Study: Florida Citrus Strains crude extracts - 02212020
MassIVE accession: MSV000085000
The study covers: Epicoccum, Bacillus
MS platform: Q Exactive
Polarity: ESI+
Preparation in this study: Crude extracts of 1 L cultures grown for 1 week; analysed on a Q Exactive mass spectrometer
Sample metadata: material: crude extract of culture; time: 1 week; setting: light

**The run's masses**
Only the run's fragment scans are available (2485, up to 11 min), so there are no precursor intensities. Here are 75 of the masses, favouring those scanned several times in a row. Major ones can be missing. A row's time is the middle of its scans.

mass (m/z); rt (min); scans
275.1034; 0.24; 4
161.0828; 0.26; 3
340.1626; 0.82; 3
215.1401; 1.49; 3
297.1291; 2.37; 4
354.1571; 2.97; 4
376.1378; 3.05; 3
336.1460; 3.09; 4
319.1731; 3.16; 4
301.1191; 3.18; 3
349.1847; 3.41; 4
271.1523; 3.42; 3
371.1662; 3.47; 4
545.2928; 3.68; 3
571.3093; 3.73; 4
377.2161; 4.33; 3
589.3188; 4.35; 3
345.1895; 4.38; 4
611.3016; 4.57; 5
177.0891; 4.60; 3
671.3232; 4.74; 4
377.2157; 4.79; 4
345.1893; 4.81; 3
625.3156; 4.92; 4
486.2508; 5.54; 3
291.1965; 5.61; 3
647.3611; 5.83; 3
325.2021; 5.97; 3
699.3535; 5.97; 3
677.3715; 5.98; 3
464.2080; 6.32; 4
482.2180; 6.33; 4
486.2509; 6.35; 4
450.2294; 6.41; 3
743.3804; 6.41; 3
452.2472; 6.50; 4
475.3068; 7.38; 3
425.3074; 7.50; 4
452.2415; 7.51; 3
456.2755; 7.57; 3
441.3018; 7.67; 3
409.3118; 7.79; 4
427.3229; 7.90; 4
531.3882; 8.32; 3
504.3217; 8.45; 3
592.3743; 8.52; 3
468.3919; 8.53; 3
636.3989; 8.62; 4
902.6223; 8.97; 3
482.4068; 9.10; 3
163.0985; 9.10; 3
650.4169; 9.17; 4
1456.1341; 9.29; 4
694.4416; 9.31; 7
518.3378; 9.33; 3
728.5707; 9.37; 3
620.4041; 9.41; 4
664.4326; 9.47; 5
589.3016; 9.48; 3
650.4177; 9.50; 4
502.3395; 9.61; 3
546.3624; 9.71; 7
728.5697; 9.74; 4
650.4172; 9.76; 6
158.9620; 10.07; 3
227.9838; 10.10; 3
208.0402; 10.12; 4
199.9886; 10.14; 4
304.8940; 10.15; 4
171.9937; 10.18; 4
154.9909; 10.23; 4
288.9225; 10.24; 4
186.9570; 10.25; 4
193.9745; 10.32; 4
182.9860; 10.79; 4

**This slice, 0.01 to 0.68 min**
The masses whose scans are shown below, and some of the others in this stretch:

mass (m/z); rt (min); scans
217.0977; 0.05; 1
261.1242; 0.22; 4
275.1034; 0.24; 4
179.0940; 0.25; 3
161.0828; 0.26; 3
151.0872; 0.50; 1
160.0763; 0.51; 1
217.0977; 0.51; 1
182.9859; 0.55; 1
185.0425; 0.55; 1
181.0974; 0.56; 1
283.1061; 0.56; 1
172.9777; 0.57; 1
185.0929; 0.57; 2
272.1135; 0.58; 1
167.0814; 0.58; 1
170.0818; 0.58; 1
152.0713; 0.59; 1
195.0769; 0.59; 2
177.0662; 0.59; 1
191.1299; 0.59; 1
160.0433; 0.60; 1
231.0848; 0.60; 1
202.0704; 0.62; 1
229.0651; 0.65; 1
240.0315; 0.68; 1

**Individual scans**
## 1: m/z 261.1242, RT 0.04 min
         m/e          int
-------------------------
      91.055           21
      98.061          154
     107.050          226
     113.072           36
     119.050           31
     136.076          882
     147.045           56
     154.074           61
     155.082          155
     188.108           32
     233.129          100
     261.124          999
cyclo(tyrosyl-prolyl), C14H16N2O3, [M+H]+, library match (level 2). SMILES O=C1NC(Cc2ccc(O)cc2)C(=O)N2CCCC12.
Peak formulas, by exact mass:
261.124 C14H17N2O3+ precursor
233.129 C13H17N2O2+ loss of CO
188.108 C12H14NO+ loss of C2H3NO2
155.082 C7H11N2O2+ (piece *C1NC(=O)C2CCCN2C1=O)
147.045 C9H7O2+
136.076 C8H10NO+ tyrosine immonium
119.050 C8H7O+
113.072 C5H9N2O+
107.050 C7H7O+ hydroxybenzyl
98.061 C5H8NO+

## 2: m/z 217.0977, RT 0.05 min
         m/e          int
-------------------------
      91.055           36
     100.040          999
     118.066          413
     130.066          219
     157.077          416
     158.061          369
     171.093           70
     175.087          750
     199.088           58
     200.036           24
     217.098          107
C12H13N2O2+; most likely C12H12N2O2 as [M+H]+. No structure assigned.
Possible structures for C12H12N2O2 [M+H]+ (probability):
N-Acetyl-beta-oxotryptamine, CC(=O)NCC(=O)c1c[nH]c2ccccc12, p=0.41
N-[(1S)-1-(1H-indol-3-yl)-2-oxoethyl]acetamide, CC(=O)NC(C=O)c1c[nH]c2ccccc12, p=0.04
not listed, p=0.55
Peak formulas, by exact mass:
217.098 C12H13N2O2+ precursor
199.088 C12H11N2O+ loss of H2O
175.087 C10H11N2O+ loss of C2H2O
171.093 C11H11N2+ loss of CH2O2
158.061 C10H8NO+ loss of C2H5NO
157.077 C10H9N2+ loss of C2H4O2
130.066 C9H8N+ loss of C3H5NO2
118.066 C8H8N+ loss of C4H5NO2
100.040 C4H6NO2+

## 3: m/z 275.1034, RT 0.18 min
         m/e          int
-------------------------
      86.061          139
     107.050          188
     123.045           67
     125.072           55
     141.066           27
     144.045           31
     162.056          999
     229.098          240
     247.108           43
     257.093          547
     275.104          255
C14H15N2O4+; most likely C14H14N2O4 as [M+H]+. No structure assigned.
Possible structures for C14H14N2O4 [M+H]+ (probability):
4-[(4-oxo-1H-quinoline-2-carbonyl)amino]butanoic acid, O=C(O)CCCNC(=O)c1cc(=O)c2ccccc2[nH]1, p=0.13
O=C1NC(=Cc2ccc(O)cc2)C(=O)N2CC(O)CC12 (in silico), p=0.04
not listed, p=0.83
Peak formulas, by exact mass:
275.104 C14H15N2O4+ precursor
257.093 C14H13N2O3+ loss of H2O
247.108 C13H15N2O3+ loss of CO
229.098 C13H13N2O2+ loss of CH2O2
162.056 C9H8NO2+
125.072 C6H9N2O+
123.045 C7H7O2+
107.050 C7H7O+
86.061 C4H8NO+

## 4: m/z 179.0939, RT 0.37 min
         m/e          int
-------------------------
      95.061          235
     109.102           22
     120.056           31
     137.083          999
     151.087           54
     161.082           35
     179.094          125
C8H11N4O+; most likely C8H10N4O as [M+H]+. No structure assigned.
Peak formulas, by exact mass:
179.094 C8H11N4O+ precursor
137.083 C6H9N4+ loss of C2H2O
95.061 C5H7N2+ loss of C3H4N2O

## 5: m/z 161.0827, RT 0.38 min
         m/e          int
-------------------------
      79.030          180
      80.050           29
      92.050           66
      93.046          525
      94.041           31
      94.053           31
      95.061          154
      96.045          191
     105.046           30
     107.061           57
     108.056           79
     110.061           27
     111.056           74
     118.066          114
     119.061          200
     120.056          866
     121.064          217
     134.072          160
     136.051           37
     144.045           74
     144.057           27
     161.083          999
Ion formula C8H9N4+; adduct and structure open.
Peak formulas, by exact mass:
161.083 C8H9N4+ precursor
134.072 C7H8N3+ loss of HCN
121.064 C6H7N3+•
120.056 C6H6N3+ loss of C2H3N
119.061 C7H7N2+ loss of CH2N2
108.056 C5H6N3+ loss of C3H3N
107.061 C6H7N2+ loss of C2H2N2
95.061 C5H7N2+ loss of C3H2N2
93.046 C5H5N2+ loss of C3H4N2
92.050 C6H6N+ loss of C2H3N3
79.030 C4H3N2+ loss of C4H6N2

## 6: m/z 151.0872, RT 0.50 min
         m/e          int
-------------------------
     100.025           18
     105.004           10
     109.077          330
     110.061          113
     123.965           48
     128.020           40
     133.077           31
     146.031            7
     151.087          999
Ion formula C8H11N2O+; adduct and structure open.
Peak formulas, by exact mass:
151.087 C8H11N2O+ precursor
133.077 C8H9N2+ loss of H2O
110.061 C6H8NO+ loss of C2H3N
109.077 C6H9N2+ loss of C2H2O

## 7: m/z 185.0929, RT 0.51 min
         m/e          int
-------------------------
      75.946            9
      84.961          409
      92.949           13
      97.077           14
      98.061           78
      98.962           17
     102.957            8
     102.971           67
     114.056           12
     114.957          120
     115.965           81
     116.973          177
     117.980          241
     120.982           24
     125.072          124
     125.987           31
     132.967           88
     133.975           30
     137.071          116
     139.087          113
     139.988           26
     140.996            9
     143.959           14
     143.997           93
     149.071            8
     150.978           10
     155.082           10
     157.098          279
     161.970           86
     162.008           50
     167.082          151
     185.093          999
Ion formula C8H13N2O3+; adduct and structure open. A better scan would help confirm this.

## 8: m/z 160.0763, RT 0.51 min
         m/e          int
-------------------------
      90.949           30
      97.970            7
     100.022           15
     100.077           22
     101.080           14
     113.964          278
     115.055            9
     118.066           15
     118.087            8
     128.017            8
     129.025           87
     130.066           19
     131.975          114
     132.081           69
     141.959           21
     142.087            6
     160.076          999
Ion formula C10H10NO+; adduct and structure open. A better scan would help confirm this.

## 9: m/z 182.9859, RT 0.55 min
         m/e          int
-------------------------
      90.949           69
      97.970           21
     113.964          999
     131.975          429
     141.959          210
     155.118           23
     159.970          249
Likely inorganic or metal-containing ion.

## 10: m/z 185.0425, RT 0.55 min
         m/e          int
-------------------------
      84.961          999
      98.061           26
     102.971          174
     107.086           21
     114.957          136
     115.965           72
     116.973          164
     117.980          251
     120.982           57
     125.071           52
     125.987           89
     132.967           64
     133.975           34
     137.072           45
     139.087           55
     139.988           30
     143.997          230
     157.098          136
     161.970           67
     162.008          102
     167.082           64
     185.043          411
Unknown.

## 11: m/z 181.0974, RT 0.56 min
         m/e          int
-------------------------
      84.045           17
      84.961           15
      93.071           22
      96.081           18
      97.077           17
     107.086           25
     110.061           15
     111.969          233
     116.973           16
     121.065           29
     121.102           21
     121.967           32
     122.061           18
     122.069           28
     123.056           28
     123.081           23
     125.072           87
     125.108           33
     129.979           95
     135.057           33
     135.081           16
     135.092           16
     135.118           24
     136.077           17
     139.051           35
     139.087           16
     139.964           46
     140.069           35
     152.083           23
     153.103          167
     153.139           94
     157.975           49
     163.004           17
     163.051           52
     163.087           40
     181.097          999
Ion formula probably C9H13N2O2+. A better scan would help confirm this.

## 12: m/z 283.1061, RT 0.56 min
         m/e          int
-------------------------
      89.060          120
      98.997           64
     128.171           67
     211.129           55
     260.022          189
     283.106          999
Ion formula probably C14H16N2NaO3+.

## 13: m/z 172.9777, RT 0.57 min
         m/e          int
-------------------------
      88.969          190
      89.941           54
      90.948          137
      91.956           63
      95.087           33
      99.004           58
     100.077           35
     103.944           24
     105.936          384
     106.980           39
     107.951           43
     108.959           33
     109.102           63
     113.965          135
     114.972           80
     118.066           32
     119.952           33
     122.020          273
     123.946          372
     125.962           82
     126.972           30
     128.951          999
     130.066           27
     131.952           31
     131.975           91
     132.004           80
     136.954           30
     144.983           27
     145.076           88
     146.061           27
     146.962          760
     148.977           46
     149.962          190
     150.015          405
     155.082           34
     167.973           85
Likely inorganic or metal-containing ion.

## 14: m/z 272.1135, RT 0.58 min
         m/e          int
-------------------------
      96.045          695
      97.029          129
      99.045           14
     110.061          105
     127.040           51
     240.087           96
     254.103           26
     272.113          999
Ion formula C12H18NO6+; adduct and structure open.
Possible structures (probability):
COC1OC(C[n+]2cccc(O)c2)C(O)C(O)C1O as [M]+ (in silico), p=0.12
COC1OC(CO)C(O)C(O)C1n1ccc(=O)cc1 as [M+H]+, p=0.09
6-(hydroxymethyl)-2-methoxy-5-pyridin-2-yloxyoxane-3,4-diol, COC1OC(CO)C(Oc2ccccn2)C(O)C1O as [M+H]+, p=0.04
not listed, p=0.75
Peak formulas, by exact mass:
272.113 C12H18NO6+ precursor
240.087 C11H14NO5+ loss of CH4O
127.040 C6H7O3+
110.061 C6H8NO+
97.029 C5H5O2+
96.045 C5H6NO+

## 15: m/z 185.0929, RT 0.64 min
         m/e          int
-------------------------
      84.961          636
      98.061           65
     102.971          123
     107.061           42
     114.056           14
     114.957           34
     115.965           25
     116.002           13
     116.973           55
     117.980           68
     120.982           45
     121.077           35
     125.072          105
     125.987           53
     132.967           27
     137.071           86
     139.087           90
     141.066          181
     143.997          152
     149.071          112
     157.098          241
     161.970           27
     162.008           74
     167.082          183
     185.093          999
Ion formula C8H13N2O3+; adduct and structure open.
Peak formulas, by exact mass:
185.093 C8H13N2O3+ precursor
167.082 C8H11N2O2+ loss of H2O
157.098 C7H13N2O2+ loss of CO
149.071 C8H9N2O+ loss of 2 H2O
141.066 C6H9N2O2+ loss of C2H4O
139.087 C7H11N2O+ loss of CH2O2
137.071 C7H9N2O+ loss of CH4O2
125.072 C6H9N2O+ loss of C2H4O2
121.077 C7H9N2+ loss of CH2O2 + H2O
107.061 C6H7N2+ loss of C2H6O3
98.061 C5H8NO+ loss of C3H5NO2

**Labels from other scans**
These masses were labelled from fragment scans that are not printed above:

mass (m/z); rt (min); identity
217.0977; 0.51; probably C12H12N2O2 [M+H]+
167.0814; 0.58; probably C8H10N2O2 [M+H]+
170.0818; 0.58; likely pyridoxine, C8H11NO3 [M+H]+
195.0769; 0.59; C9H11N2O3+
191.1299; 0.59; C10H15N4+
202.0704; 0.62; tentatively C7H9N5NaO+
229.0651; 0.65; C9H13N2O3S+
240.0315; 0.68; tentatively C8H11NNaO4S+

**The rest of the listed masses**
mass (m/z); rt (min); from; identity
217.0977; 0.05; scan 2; probably C12H12N2O2 [M+H]+
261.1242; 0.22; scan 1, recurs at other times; putatively cyclo(tyrosyl-prolyl), C14H16N2O3 [M+H]+ (perhaps background, or a peak's tail)
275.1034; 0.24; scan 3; probably C14H14N2O4 [M+H]+
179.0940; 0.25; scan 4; probably C8H10N4O [M+H]+
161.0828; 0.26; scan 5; C8H9N4+
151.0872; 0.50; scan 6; C8H11N2O+
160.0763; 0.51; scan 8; probably C10H10NO+
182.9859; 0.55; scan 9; probably an inorganic or metal-containing ion
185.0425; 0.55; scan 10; unlabelled
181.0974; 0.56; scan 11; tentatively C9H13N2O2+
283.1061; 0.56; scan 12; tentatively C14H16N2NaO3+
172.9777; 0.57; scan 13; probably an inorganic or metal-containing ion
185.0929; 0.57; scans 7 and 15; probably C8H13N2O3+
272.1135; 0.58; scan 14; C12H18NO6+
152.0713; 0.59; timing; probably [M+H-H2O]+ of the molecule that gives 170.0818 (likely pyridoxine)
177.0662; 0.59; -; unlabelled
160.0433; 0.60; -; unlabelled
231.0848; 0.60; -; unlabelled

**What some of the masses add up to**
- At 0.58 min, 2 masses probably come from one molecule, likely pyridoxine (C8H11NO3): 170.0818 [M+H]+ and 152.0713 [M+H-H2O]+.